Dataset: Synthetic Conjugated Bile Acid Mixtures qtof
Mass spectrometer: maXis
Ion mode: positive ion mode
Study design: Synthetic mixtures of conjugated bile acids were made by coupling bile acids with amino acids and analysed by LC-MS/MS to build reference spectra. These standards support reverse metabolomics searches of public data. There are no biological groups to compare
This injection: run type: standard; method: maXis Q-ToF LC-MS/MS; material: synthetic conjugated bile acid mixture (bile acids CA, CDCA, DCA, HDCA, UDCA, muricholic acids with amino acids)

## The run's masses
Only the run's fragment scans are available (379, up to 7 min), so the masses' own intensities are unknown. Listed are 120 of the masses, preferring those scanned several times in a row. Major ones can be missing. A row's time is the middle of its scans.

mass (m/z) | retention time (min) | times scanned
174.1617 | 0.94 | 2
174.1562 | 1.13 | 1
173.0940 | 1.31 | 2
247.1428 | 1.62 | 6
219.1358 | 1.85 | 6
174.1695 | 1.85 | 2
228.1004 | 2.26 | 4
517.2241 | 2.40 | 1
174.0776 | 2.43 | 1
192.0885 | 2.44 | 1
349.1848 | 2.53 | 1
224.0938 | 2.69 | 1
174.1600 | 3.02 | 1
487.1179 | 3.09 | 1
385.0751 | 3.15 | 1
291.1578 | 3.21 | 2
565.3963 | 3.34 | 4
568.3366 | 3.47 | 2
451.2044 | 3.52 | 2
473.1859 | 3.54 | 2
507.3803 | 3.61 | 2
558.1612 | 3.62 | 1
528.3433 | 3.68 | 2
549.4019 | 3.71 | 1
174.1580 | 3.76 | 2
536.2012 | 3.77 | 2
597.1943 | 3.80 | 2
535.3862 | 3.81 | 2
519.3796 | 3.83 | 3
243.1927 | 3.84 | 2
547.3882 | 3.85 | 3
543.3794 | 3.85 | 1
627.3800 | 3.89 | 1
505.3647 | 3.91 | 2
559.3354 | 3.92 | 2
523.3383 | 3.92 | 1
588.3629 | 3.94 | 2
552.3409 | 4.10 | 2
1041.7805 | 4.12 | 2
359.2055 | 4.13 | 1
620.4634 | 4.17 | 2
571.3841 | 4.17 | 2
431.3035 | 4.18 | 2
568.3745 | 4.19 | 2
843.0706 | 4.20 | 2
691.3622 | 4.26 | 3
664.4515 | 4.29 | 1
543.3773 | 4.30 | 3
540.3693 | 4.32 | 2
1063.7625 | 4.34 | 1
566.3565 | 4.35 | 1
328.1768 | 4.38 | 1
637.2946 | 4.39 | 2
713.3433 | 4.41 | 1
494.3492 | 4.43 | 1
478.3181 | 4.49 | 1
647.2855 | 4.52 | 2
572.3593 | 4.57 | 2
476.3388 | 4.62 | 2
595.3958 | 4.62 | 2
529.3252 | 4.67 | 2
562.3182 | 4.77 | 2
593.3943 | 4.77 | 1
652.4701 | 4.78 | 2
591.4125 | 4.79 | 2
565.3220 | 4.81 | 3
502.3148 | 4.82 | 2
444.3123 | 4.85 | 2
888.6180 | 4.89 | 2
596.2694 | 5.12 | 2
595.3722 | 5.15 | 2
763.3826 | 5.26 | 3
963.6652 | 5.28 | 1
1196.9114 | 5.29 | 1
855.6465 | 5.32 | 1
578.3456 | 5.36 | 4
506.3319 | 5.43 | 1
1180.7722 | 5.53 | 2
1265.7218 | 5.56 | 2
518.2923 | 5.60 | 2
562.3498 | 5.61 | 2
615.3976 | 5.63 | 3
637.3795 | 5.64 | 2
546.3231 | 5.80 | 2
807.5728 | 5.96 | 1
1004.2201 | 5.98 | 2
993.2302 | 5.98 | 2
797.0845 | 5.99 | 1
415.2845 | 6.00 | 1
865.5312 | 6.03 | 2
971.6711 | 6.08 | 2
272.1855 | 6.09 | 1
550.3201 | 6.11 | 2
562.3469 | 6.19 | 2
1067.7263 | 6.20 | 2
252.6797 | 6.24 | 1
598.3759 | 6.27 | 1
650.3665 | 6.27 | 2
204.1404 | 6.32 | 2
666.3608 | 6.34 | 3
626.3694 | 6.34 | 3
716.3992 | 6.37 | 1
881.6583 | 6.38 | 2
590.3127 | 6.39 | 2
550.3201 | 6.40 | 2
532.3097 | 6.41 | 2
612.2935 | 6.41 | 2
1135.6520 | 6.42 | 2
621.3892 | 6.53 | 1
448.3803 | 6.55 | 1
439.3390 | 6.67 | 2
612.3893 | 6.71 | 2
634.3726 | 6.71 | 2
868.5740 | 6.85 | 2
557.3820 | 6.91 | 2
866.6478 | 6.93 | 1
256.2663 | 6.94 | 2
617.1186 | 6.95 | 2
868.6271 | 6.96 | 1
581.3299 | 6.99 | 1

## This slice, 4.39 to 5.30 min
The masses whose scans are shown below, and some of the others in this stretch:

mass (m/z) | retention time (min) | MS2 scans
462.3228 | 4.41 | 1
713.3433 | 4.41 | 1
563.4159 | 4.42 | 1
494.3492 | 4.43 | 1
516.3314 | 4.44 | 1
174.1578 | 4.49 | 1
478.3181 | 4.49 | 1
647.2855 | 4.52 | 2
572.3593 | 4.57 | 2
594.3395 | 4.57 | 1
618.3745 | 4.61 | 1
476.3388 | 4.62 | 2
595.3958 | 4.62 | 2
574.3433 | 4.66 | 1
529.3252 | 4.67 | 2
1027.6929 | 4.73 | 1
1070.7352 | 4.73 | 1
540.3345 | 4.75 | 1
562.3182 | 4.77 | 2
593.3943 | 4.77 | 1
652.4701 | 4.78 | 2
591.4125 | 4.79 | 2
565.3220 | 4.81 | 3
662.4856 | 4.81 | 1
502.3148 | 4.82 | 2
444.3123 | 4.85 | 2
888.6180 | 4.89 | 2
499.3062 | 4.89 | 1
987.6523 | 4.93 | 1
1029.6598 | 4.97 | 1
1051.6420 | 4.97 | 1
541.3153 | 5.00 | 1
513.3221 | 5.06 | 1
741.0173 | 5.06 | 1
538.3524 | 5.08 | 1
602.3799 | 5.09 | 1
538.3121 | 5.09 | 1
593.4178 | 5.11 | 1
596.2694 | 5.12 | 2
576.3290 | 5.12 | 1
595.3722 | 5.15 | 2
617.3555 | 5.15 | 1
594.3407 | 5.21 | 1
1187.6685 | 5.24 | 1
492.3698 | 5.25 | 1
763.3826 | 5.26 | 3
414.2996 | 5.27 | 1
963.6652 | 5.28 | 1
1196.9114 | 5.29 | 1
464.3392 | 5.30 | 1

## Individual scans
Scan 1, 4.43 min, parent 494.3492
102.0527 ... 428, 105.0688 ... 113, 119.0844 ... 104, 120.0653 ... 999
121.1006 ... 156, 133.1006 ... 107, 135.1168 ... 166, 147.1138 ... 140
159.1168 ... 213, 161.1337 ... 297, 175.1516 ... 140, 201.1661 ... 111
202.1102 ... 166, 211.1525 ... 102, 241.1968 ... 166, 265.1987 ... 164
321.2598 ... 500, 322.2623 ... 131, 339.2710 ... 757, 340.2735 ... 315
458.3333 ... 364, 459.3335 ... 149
Tentative: Thr-DCA (C28H47NO6, [M+H]+), CC(O)C(NC(=O)CCC(C)C1CCC2C3CCC4CC(O)CCC4(C)C3CC(O)C12C)C(=O)O, or a close isomer. Could also be Thr-HDCA (CC(O)C(NC(=O)CCC(C)C1CCC2C3CC(O)C4CC(O)CCC4(C)C3CCC12C)C(=O)O).
Peaks:
- m/z 458.3333 C28H44NO4+
- m/z 241.1968 C18H25+
- m/z 202.1102 C9H16NO4+
- m/z 201.1661 C15H21+
- m/z 161.1337 C12H17+
- m/z 159.1168 C12H15+
- m/z 135.1168 C10H15+
- m/z 133.1006 C10H13+
- m/z 121.1006 C9H13+
- m/z 120.0653 C4H10NO3+
- m/z 119.0844 C9H11+
- m/z 105.0688 C8H9+

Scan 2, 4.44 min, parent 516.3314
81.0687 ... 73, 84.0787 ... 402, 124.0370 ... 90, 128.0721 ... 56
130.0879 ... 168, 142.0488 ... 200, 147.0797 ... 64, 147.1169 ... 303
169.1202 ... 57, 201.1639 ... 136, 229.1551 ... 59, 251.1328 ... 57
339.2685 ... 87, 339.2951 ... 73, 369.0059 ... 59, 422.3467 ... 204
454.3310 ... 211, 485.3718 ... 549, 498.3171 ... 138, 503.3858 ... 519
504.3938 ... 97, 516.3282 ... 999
Appears at about the same time as scan 1, and together they fit one molecule, C28H47NO6, as [M+H]+ there and [M+Na]+ here. That would make the ion C28H47NNaO6+.

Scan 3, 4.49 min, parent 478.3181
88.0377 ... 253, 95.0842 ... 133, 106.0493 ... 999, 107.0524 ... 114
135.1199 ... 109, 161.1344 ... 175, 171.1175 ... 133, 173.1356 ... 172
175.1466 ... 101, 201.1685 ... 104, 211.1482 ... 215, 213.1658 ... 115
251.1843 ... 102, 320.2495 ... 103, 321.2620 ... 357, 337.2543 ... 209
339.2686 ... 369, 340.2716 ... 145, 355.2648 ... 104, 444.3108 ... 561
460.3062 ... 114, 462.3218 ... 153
Ion formula C27H44NO6+; adduct and structure open. (p = 0.92). Likely class: Steroids and steroid derivatives.
Peaks:
- m/z 460.3062 C27H42NO5+
- m/z 355.2648 C24H35O2+
- m/z 339.2686 C24H35O+
- m/z 337.2543 C24H33O+
- m/z 251.1843 C12H27O5+
- m/z 213.1658 C16H21+
- m/z 211.1482 C16H19+
- m/z 171.1175 C13H15+
- m/z 161.1344 C12H17+
- m/z 106.0493 C3H8NO3+
- m/z 95.0842 C7H11+

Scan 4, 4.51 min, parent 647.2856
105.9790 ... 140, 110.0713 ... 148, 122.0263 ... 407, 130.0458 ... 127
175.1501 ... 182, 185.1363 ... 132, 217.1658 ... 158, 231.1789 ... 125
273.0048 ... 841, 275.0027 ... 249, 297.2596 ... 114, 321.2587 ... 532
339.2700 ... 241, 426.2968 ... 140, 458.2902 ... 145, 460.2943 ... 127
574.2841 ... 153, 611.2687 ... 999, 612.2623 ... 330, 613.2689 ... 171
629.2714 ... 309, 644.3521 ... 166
Formula only (level 4): C31H37F3N6O6, [M+H]+.
Peaks:
- m/z 629.2714 C31H36F3N6O5+
- m/z 612.2623 C31H36F2N5O6+
- m/z 611.2687 C31H34F3N6O4+
- m/z 574.2841 C29H38F2N5O5+
- m/z 231.1789 C13H24FO2+
- m/z 217.1658 C9H21N4O2+
- m/z 185.1363 C11H18FO+
- m/z 130.0458 C6H6F2N+
- m/z 105.9790 CNO5+

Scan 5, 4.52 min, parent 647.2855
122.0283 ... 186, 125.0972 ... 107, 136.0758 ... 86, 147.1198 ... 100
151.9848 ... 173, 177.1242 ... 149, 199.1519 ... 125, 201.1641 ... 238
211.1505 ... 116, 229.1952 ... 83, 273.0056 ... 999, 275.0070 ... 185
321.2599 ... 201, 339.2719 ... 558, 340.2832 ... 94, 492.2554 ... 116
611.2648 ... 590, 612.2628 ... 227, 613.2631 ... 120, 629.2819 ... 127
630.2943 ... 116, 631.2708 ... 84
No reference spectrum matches. No confident formula. Neutral losses: H2O to 629.2819, 2 H2O to 611.2648.

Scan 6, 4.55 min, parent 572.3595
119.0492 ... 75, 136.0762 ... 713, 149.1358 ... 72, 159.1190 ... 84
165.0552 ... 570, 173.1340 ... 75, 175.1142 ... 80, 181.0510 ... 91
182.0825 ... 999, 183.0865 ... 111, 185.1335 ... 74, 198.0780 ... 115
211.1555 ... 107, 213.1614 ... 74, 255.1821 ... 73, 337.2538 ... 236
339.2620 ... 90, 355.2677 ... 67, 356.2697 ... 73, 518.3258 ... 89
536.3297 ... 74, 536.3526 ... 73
Likely formula C33H49NO7 ([M+H]+, ion C33H50NO7+). (p = 0.90). Likely class: Steroids and steroid derivatives.
Peaks:
- m/z 518.3258 C33H44NO4+
- m/z 355.2677 C24H35O2+
- m/z 337.2538 C24H33O+
- m/z 198.0780 C9H12NO4+
- m/z 185.1335 C14H17+
- m/z 182.0825 C9H12NO3+
- m/z 181.0510 C9H9O4+
- m/z 175.1142 C12H15O+
- m/z 173.1340 C13H17+
- m/z 165.0552 C9H9O3+
- m/z 159.1190 C12H15+
- m/z 136.0762 C8H10NO+
- m/z 119.0492 C8H7O+
Chance of each structure for C33H49NO7 [M+H]+:
- Tyr-aMCA, CC(CCC(=O)NC(Cc1ccc(O)cc1)C(=O)O)C1CCC2C3C(O)C(O)C4CC(O)CCC4(C)C3CCC12C (in silico), p=0.07
- Tyr-CA, CC(CCC(=O)NC(Cc1ccc(O)cc1)C(=O)O)C1CCC2C3C(O)CC4CC(O)CCC4(C)C3CC(O)C12C, p=0.03
- none of these, p=0.90

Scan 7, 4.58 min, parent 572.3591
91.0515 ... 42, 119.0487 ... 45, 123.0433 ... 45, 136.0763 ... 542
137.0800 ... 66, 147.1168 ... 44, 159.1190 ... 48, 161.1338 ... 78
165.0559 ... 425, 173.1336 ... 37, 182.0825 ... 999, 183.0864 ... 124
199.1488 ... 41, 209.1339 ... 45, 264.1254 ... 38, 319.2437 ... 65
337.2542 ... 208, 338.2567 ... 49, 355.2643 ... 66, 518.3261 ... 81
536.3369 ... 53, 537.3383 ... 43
Likely formula C33H49NO7 ([M+H]+, ion C33H50NO7+). (p = 0.97).
Peaks:
- m/z 536.3369 C33H46NO5+
- m/z 518.3261 C33H44NO4+
- m/z 355.2643 C24H35O2+
- m/z 337.2542 C24H33O+
- m/z 319.2437 C24H31+
- m/z 209.1339 C16H17+
- m/z 199.1488 C15H19+
- m/z 182.0825 C9H12NO3+
- m/z 165.0559 C9H9O3+
- m/z 161.1338 C12H17+
- m/z 159.1190 C12H15+
- m/z 147.1168 C11H15+
- m/z 136.0763 C8H10NO+
- m/z 123.0433 C7H7O2+
- m/z 119.0487 C8H7O+

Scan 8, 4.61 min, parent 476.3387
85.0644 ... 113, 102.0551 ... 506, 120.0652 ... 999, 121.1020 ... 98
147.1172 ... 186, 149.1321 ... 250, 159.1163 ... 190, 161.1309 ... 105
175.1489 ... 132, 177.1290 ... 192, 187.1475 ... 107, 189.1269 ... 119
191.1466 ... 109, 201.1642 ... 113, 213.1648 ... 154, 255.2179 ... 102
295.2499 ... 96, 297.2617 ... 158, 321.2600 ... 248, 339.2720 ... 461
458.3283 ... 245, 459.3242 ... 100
Ion formula C28H46NO5+; adduct and structure open. (p = 0.99). Likely class: Steroids and steroid derivatives.
Peaks:
- m/z 458.3283 C28H44NO4+
- m/z 339.2720 C24H35O+
- m/z 297.2617 C22H33+
- m/z 213.1648 C16H21+
- m/z 201.1642 C15H21+
- m/z 189.1269 C13H17O+
- m/z 187.1475 C14H19+
- m/z 177.1290 C12H17O+
- m/z 175.1489 C13H19+
- m/z 159.1163 C12H15+
- m/z 149.1321 C11H17+
- m/z 147.1172 C11H15+
- m/z 121.1020 C9H13+
- m/z 120.0652 C4H10NO3+
- m/z 102.0551 C4H8NO2+
- m/z 85.0644 C5H9O+

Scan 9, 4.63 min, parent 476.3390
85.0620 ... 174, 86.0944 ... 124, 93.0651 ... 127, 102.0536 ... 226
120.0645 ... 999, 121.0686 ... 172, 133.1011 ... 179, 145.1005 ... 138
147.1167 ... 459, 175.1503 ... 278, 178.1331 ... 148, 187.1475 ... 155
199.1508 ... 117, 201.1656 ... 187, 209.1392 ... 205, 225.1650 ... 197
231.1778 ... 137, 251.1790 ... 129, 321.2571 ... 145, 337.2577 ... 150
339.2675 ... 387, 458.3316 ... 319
Ion formula C28H46NO5+; adduct and structure open. (p = 0.99).
Peaks:
- m/z 458.3316 C28H44NO4+
- m/z 339.2675 C24H35O+
- m/z 251.1790 C19H23+
- m/z 231.1778 C16H23O+
- m/z 225.1650 C17H21+
- m/z 209.1392 C9H21O5+
- m/z 201.1656 C15H21+
- m/z 199.1508 C15H19+
- m/z 187.1475 C14H19+
- m/z 175.1503 C13H19+
- m/z 147.1167 C11H15+
- m/z 145.1005 C11H13+
- m/z 133.1011 C10H13+
- m/z 120.0645 C4H10NO3+

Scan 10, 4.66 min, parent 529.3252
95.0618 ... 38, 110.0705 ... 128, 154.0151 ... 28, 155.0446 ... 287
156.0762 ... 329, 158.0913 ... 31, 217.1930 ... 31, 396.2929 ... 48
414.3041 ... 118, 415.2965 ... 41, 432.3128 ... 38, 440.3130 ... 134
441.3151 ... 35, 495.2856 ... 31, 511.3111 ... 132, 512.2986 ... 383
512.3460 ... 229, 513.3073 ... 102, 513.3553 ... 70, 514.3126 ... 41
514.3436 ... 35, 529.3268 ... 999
Likely formula C28H46N2O6 ([M+Na]+, ion C28H46N2NaO6+). (p = 0.77). Likely class: Steroids and steroid derivatives.
Peaks:
- m/z 529.3268 precursor
- m/z 512.2986 C28H43NNaO6+
- m/z 511.3111 C28H44N2NaO5+
- m/z 154.0151 C6H4NO4+
- m/z 95.0618 C5H7N2+
Chance of each structure for C28H46N2O6 [M+Na]+:
- Asn-UDCA, CC(CCC(=O)NC(CC(N)=O)C(=O)O)C1CCC2C3C(O)CC4CC(O)CCC4(C)C3CCC12C, p=0.07
- Asn-HDCA, CC(CCC(=O)NC(CC(N)=O)C(=O)O)C1CCC2C3CC(O)C4CC(O)CCC4(C)C3CCC12C (in silico), p=0.03
- none of these, p=0.90

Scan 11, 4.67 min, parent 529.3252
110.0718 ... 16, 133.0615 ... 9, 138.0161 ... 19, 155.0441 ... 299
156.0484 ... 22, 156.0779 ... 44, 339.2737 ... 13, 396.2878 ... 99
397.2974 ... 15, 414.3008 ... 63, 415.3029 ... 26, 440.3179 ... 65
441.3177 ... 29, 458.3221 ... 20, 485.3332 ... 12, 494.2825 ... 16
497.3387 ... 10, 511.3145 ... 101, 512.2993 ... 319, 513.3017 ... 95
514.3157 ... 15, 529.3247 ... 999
Level 2: Asn-UDCA | C28H46N2O6 | [M+Na]+ | CC(CCC(=O)NC(CC(N)=O)C(=O)O)C1CCC2C3C(O)CC4CC(O)CCC4(C)C3CCC12C.
Peaks:
- m/z 529.3247 precursor
- m/z 512.2993 C28H43NNaO6+
- m/z 511.3145 C28H44N2NaO5+
- m/z 339.2737 C24H35O+
- m/z 156.0779 C9H11NNa+
- m/z 138.0161 C4H5NNaO3+

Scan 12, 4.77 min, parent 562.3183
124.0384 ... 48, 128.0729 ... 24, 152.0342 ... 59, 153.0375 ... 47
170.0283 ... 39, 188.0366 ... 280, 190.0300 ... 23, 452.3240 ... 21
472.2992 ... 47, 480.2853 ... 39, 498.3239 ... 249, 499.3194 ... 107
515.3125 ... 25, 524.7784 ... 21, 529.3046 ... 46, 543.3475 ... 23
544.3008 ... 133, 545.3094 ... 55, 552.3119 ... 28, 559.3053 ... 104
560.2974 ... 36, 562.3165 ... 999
Best ion formula, uncertain: C29H49NNaO6S+.

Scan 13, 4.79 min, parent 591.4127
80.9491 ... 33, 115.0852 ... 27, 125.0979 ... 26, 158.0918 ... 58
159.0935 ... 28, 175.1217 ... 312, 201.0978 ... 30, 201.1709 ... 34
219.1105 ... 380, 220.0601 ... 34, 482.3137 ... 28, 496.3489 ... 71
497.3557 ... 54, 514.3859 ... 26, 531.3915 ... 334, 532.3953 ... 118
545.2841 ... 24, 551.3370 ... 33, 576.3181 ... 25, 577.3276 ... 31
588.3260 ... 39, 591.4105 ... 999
Best ion formula, uncertain: C32H55N4O6+. (p = 0.56).
Peaks:
- m/z 591.4105 precursor
- m/z 531.3915 C30H51N4O4+
- m/z 496.3489 C31H46NO4+
- m/z 219.1105 C7H15N4O4+
- m/z 201.1709 C9H21N4O+
- m/z 201.0978 C7H13N4O3+
- m/z 158.0918 C6H12N3O2+
- m/z 125.0979 C8H13O+

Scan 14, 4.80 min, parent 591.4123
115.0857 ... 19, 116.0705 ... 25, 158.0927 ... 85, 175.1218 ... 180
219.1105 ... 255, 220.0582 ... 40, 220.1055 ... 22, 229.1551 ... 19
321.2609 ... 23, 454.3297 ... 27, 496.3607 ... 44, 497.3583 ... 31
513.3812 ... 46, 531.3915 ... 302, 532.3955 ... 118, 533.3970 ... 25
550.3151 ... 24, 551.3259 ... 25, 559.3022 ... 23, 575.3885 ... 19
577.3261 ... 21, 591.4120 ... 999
Likely formula C32H54N4O6 ([M+H]+, ion C32H55N4O6+). (p = 0.95). Likely class: Steroids and steroid derivatives.
Peaks:
- m/z 591.4120 precursor
- m/z 575.3885 C31H51N4O6+
- m/z 531.3915 C30H51N4O4+
- m/z 513.3812 C30H49N4O3+
- m/z 497.3583 C27H49N2O6+
- m/z 321.2609 C24H33+
- m/z 229.1551 C11H21N2O3+
- m/z 220.0582 C6H10N3O6+
- m/z 219.1105 C7H15N4O4+
- m/z 158.0927 C6H12N3O2+
- m/z 116.0705 C5H10NO2+
- m/z 115.0857 C5H11N2O+
Chance of each structure for C32H54N4O6 [M+H]+:
- CC(=O)OC1CCC2(C)C(C1)CC(O)C1C2CCC2(C)C(C(C)CCC(=O)NC(CCCNC(=N)N)C(=O)O)CCC12 (in silico), p=0.07
- CC(=O)OC1CCC2(C)C(CCC3C2CC(O)C2(C)C(C(C)CCC(=O)NC(CCCNC(=N)N)C(=O)O)CCC32)C1 (in silico), p=0.06
- CC(=O)OC1CC2CC(O)CCC2(C)C2CCC3(C)C(C(C)CCC(=O)NC(CCCNC(=N)N)C(=O)O)CCC3C12 (in silico), p=0.05
- none of these, p=0.82

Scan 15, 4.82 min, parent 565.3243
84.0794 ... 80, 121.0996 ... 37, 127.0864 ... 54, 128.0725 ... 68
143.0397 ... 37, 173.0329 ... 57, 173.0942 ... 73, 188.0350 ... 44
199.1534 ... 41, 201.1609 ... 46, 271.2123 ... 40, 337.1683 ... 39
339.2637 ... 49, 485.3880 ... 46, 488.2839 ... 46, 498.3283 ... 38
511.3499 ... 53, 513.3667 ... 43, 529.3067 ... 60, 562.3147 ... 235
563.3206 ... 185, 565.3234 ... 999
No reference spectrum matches. No confident formula. Neutral losses: 2 H2O to 529.3067. Fragments with one fitting formula: 84.0794 C5H10N+.

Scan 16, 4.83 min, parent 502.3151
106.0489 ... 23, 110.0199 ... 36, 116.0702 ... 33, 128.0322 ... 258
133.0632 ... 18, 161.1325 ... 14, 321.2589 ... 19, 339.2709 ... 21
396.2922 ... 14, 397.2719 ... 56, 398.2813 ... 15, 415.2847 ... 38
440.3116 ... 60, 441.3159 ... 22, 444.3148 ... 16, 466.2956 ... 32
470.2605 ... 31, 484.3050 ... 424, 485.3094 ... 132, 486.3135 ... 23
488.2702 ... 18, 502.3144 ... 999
[M+Na]+ of C27H45NO6; probably Ser-DCA, CC(CCC(=O)NC(CO)C(=O)O)C1CCC2C3CCC4CC(O)CCC4(C)C3CC(O)C12C or a near isomer. (p = 0.76).
Peaks:
- m/z 502.3144 precursor
- m/z 484.3050 C27H43NNaO5+
- m/z 133.0632 C7H10NaO+
- m/z 128.0322 C3H7NNaO3+
- m/z 116.0702 C5H10NO2+
- m/z 110.0199 C3H5NNaO2+
- m/z 106.0489 C3H8NO3+

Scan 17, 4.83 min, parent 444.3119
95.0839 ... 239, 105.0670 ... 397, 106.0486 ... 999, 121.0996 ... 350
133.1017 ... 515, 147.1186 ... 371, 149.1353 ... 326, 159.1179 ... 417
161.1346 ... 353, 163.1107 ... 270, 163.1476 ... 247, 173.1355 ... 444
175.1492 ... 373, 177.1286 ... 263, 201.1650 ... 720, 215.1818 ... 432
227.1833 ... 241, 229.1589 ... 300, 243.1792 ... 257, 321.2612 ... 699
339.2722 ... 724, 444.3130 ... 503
Ion formula C27H42NO4+; adduct and structure open. (p = 1.00). Likely class: Steroids and steroid derivatives.
Peaks:
- m/z 444.3130 precursor
- m/z 339.2722 C24H35O+
- m/z 321.2612 C24H33+
- m/z 229.1589 C16H21O+
- m/z 227.1833 C17H23+
- m/z 215.1818 C16H23+
- m/z 201.1650 C15H21+
- m/z 177.1286 C12H17O+
- m/z 175.1492 C13H19+
- m/z 163.1476 C12H19+
- m/z 163.1107 C11H15O+
- m/z 161.1346 C12H17+
- m/z 159.1179 C12H15+
- m/z 147.1186 C11H15+
- m/z 133.1017 C10H13+
- m/z 106.0486 C3H8NO3+

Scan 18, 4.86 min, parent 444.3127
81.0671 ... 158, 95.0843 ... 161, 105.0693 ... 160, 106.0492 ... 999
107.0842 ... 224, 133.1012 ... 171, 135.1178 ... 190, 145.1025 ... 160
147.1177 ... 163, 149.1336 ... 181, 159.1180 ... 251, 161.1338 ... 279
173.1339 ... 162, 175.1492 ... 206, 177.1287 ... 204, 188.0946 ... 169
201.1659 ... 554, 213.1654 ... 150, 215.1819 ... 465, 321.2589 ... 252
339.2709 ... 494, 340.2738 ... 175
Ion formula C27H42NO4+; adduct and structure open. (p = 1.00). Likely class: Steroids and steroid derivatives.
Peaks:
- m/z 339.2709 C24H35O+
- m/z 321.2589 C24H33+
- m/z 215.1819 C16H23+
- m/z 213.1654 C16H21+
- m/z 201.1659 C15H21+
- m/z 188.0946 C8H14NO4+
- m/z 177.1287 C12H17O+
- m/z 175.1492 C13H19+
- m/z 173.1339 C13H17+
- m/z 161.1338 C12H17+
- m/z 159.1180 C12H15+
- m/z 149.1336 C11H17+
- m/z 147.1177 C11H15+
- m/z 145.1025 C11H13+
- m/z 135.1178 C10H15+
- m/z 133.1012 C10H13+
- m/z 107.0842 C8H11+
- m/z 106.0492 C3H8NO3+
- m/z 105.0693 C8H9+
- m/z 95.0843 C7H11+

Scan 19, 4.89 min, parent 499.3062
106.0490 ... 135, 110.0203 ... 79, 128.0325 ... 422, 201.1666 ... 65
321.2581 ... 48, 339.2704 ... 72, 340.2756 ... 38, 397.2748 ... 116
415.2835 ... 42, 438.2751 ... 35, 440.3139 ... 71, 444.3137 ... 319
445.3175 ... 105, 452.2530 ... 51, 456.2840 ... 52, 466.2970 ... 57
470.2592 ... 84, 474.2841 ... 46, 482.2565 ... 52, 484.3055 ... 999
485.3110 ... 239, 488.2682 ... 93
Best ion formula, uncertain: C28H44NaO6+. This ion alone may not settle the call. Much of the strong signal is not assigned to this ion.

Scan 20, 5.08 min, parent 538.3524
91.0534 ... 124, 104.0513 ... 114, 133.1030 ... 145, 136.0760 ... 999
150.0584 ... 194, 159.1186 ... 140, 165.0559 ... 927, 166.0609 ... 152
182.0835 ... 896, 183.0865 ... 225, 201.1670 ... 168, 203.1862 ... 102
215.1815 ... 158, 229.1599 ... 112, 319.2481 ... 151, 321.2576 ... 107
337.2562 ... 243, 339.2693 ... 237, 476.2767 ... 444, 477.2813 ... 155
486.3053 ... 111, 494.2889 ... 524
Ion formula C33H48NO5+; adduct and structure open. (p = 0.96). Likely class: Steroids and steroid derivatives.
Peaks:
- m/z 494.2889 C30H40NO5+
- m/z 486.3053 C32H40NO3+
- m/z 476.2767 C30H38NO4+
- m/z 339.2693 C24H35O+
- m/z 337.2562 C24H33O+
- m/z 321.2576 C24H33+
- m/z 319.2481 C17H35O5+
- m/z 229.1599 C16H21O+
- m/z 215.1815 C16H23+
- m/z 201.1670 C15H21+
- m/z 182.0835 C9H12NO3+
- m/z 165.0559 C9H9O3+
- m/z 159.1186 C12H15+
- m/z 136.0760 C8H10NO+
- m/z 133.1030 C10H13+
- m/z 104.0513 C7H6N+
- m/z 91.0534 C7H7+

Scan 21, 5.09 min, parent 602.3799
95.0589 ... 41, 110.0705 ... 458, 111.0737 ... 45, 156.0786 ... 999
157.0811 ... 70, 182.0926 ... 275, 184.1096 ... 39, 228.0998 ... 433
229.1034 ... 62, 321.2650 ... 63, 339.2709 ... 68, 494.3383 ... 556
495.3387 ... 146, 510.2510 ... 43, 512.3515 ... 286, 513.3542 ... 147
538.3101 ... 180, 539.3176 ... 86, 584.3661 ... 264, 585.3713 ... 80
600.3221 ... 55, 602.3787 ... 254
Likely formula C33H51N3O7 ([M+H]+, ion C33H52N3O7+). (p = 0.92).
Peaks:
- m/z 602.3787 precursor
- m/z 584.3661 C33H50N3O6+
- m/z 539.3176 C31H43N2O6+
- m/z 512.3515 C30H46N3O4+
- m/z 494.3383 C30H44N3O3+
- m/z 339.2709 C24H35O+
- m/z 321.2650 C17H37O5+
- m/z 228.0998 C9H14N3O4+
- m/z 182.0926 C8H12N3O2+
- m/z 156.0786 C6H10N3O2+
- m/z 110.0705 C5H8N3+

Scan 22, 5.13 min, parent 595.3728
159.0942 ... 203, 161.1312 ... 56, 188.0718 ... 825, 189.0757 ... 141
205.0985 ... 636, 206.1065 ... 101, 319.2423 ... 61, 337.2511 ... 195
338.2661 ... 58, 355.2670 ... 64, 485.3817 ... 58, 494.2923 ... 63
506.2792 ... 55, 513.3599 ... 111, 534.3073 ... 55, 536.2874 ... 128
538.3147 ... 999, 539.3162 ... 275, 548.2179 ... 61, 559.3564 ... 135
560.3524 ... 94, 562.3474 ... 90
Likely formula C35H50N2O6 ([M+H]+, ion C35H51N2O6+). (p = 0.98). Likely class: Steroids and steroid derivatives.
Peaks:
- m/z 559.3564 C35H47N2O4+
- m/z 538.3147 C32H44NO6+
- m/z 513.3599 C32H49O5+
- m/z 494.2923 C30H40NO5+
- m/z 355.2670 C24H35O2+
- m/z 205.0985 C11H13N2O2+
- m/z 188.0718 C11H10NO2+
- m/z 161.1312 C7H17N2O2+
- m/z 159.0942 C10H11N2+
Chance of each structure for C35H50N2O6 [M+H]+:
- Trp-CA, CC(CCC(=O)NC(Cc1c[nH]c2ccccc12)C(=O)O)C1CCC2C3C(O)CC4CC(O)CCC4(C)C3CC(O)C12C, p=0.12
- Trp-bMCA, CC(CCC(=O)NC(Cc1c[nH]c2ccccc12)C(=O)O)C1CCC2C3C(O)C(O)C4CC(O)CCC4(C)C3CCC12C (in silico), p=0.10
- none of these, p=0.78

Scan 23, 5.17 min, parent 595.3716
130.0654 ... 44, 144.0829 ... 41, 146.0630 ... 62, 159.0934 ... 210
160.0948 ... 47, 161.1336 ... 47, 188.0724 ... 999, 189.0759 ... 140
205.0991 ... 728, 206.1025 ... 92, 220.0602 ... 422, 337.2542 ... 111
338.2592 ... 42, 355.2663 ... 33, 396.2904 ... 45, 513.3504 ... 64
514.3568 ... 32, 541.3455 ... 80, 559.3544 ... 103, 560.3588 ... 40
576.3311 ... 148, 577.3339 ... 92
Likely formula C35H50N2O6 ([M+H]+, ion C35H51N2O6+). (p = 0.95). Likely class: Steroids and steroid derivatives.
Peaks:
- m/z 559.3544 C35H47N2O4+
- m/z 541.3455 C35H45N2O3+
- m/z 513.3504 C34H45N2O2+
- m/z 396.2904 C26H38NO2+
- m/z 220.0602 C11H10NO4+
- m/z 205.0991 C11H13N2O2+
- m/z 188.0724 C11H10NO2+
- m/z 161.1336 C12H17+
- m/z 159.0934 C10H11N2+
- m/z 144.0829 C10H10N+
- m/z 130.0654 C9H8N+

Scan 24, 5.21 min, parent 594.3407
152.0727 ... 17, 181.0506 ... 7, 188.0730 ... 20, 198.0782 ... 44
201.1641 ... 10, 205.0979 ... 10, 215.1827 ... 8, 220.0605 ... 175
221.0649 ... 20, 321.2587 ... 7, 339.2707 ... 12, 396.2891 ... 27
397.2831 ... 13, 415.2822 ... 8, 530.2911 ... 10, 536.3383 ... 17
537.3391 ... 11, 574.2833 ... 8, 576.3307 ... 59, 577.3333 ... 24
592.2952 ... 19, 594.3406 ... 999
Neutral formula C33H49NO7 ([M+Na]+); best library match Ldopa-udca, SMILES c1(O)ccc(CC(NC(=O)CCC(C)C2CCC3C4C(O)CC5CC(O)CCC5(C)C4CCC23C)C(=O)O)cc1O.
Peaks:
- m/z 594.3406 precursor
- m/z 576.3307 C33H47NNaO6+
- m/z 215.1827 C16H23+
- m/z 198.0782 C9H12NO4+
- m/z 188.0730 C11H10NO2+
- m/z 181.0506 C9H9O4+
- m/z 152.0727 C8H10NO2+

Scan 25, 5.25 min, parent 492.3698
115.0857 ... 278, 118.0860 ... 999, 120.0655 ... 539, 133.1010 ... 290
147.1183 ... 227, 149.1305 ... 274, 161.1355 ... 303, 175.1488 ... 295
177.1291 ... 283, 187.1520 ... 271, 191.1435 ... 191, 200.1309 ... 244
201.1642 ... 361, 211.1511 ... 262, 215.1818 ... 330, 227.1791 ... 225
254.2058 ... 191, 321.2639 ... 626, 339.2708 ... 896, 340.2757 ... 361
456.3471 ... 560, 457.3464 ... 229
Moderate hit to Val-UDCA, C12C(O)CC3CC(O)CCC3(C)C1CCC1(C)C(C(C)CCC(=O)NC(C(=O)O)C(C)C)CCC21; C29H49NO5 as [M+H]+. The formula is firmer than the structure. Ambiguous: Val-HDCA (CC(C)C(NC(=O)CCC(C)C1CCC2C3CC(O)C4CC(O)CCC4(C)C3CCC12C)C(=O)O) fits too.
Peaks:
- m/z 456.3471 C29H46NO3+
- m/z 321.2639 C17H37O5+
- m/z 227.1791 C17H23+
- m/z 215.1818 C16H23+
- m/z 211.1511 C16H19+
- m/z 201.1642 C15H21+
- m/z 200.1309 C10H18NO3+
- m/z 191.1435 C13H19O+
- m/z 177.1291 C12H17O+
- m/z 175.1488 C13H19+
- m/z 147.1183 C11H15+
- m/z 133.1010 C10H13+
- m/z 118.0860 C5H12NO2+

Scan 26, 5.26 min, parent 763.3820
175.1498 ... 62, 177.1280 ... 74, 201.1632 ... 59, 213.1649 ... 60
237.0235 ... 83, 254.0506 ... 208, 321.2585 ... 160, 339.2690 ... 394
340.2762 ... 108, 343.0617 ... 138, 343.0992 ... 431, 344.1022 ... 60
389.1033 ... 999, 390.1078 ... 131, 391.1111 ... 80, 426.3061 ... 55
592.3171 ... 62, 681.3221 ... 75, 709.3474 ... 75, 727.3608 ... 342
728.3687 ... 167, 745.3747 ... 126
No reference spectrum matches. No confident formula. Neutral losses: H2O to 745.3747, 2 H2O to 727.3608.

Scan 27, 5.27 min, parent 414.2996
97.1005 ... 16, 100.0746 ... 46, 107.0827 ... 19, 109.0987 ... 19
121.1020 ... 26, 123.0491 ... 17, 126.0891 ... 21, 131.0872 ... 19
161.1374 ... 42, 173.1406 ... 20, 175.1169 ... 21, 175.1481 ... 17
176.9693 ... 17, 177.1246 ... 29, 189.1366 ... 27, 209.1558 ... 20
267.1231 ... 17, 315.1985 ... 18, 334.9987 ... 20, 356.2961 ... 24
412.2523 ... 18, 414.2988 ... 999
Best ion formula, uncertain: C26H40NO3+. Possibly formed in the source.

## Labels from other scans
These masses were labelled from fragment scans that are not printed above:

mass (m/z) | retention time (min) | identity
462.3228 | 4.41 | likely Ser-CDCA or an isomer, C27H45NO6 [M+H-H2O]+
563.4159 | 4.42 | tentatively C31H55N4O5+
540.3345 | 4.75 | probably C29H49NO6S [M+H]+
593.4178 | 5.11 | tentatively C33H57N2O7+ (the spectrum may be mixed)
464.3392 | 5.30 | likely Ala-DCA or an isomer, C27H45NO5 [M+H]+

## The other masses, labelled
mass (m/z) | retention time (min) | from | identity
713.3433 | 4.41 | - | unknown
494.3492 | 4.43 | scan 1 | tentatively Thr-DCA or an isomer, C28H47NO6 [M+H]+
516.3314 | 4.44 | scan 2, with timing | probably [M+Na]+ of the molecule that gives 494.3492 (tentatively Thr-DCA or an isomer)
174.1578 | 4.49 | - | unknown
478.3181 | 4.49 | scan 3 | C27H44NO6+
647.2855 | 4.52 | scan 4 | probably C31H37F3N6O6 [M+H]+
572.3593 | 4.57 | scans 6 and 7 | probably C33H49NO7 [M+H]+
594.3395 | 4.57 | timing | probably [M+Na]+ of the molecule that gives 572.3593 (C33H49NO7)
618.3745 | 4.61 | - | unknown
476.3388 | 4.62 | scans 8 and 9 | C28H46NO5+
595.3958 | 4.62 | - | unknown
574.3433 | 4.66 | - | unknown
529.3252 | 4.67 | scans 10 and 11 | putatively Asn-UDCA, C28H46N2O6 [M+Na]+
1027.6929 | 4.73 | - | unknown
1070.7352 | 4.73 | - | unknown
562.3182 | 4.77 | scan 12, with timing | probably [M+Na]+ of the molecule that gives 540.3345 (C29H49NO6S)
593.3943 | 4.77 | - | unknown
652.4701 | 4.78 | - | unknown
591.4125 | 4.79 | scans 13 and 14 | probably C32H54N4O6 [M+H]+
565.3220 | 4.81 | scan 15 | unknown
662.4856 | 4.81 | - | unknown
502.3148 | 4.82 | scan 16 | likely Ser-DCA or an isomer, C27H45NO6 [M+Na]+
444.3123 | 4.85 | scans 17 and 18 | C27H42NO4+
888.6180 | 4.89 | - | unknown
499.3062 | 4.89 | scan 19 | tentatively C28H44NaO6+ (the spectrum may be mixed)
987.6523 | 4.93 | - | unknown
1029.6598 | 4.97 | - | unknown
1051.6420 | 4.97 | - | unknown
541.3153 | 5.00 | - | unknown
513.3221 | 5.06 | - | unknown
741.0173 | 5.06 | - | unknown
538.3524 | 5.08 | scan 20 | C33H48NO5+
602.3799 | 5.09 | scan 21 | probably C33H51N3O7 [M+H]+
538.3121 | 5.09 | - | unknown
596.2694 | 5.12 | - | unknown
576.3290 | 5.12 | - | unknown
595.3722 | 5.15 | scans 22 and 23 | probably C35H50N2O6 [M+H]+
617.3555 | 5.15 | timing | probably [M+Na]+ of the molecule that gives 595.3722 (C35H50N2O6)
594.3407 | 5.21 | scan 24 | putatively Ldopa-udca, C33H49NO7 [M+Na]+
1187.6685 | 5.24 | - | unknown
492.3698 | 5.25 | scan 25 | tentatively Val-UDCA or an isomer, C29H49NO5 [M+H]+
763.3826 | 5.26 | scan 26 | unknown
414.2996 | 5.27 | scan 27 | tentatively C26H40NO3+
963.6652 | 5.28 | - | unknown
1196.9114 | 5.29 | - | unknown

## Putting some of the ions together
- At 4.43 min, 2 masses probably come from one molecule, tentatively Thr-DCA or an isomer (C28H47NO6): 494.3492 [M+H]+ and 516.3314 [M+Na]+.
- At 4.57 min, 2 masses probably come from one molecule, C33H49NO7: 572.3593 [M+H]+ and 594.3395 [M+Na]+.
- At 4.75 min, 2 masses probably come from one molecule, C29H49NO6S: 540.3345 [M+H]+ and 562.3182 [M+Na]+.
- At 5.15 min, 2 masses probably come from one molecule, C35H50N2O6: 595.3722 [M+H]+ and 617.3555 [M+Na]+.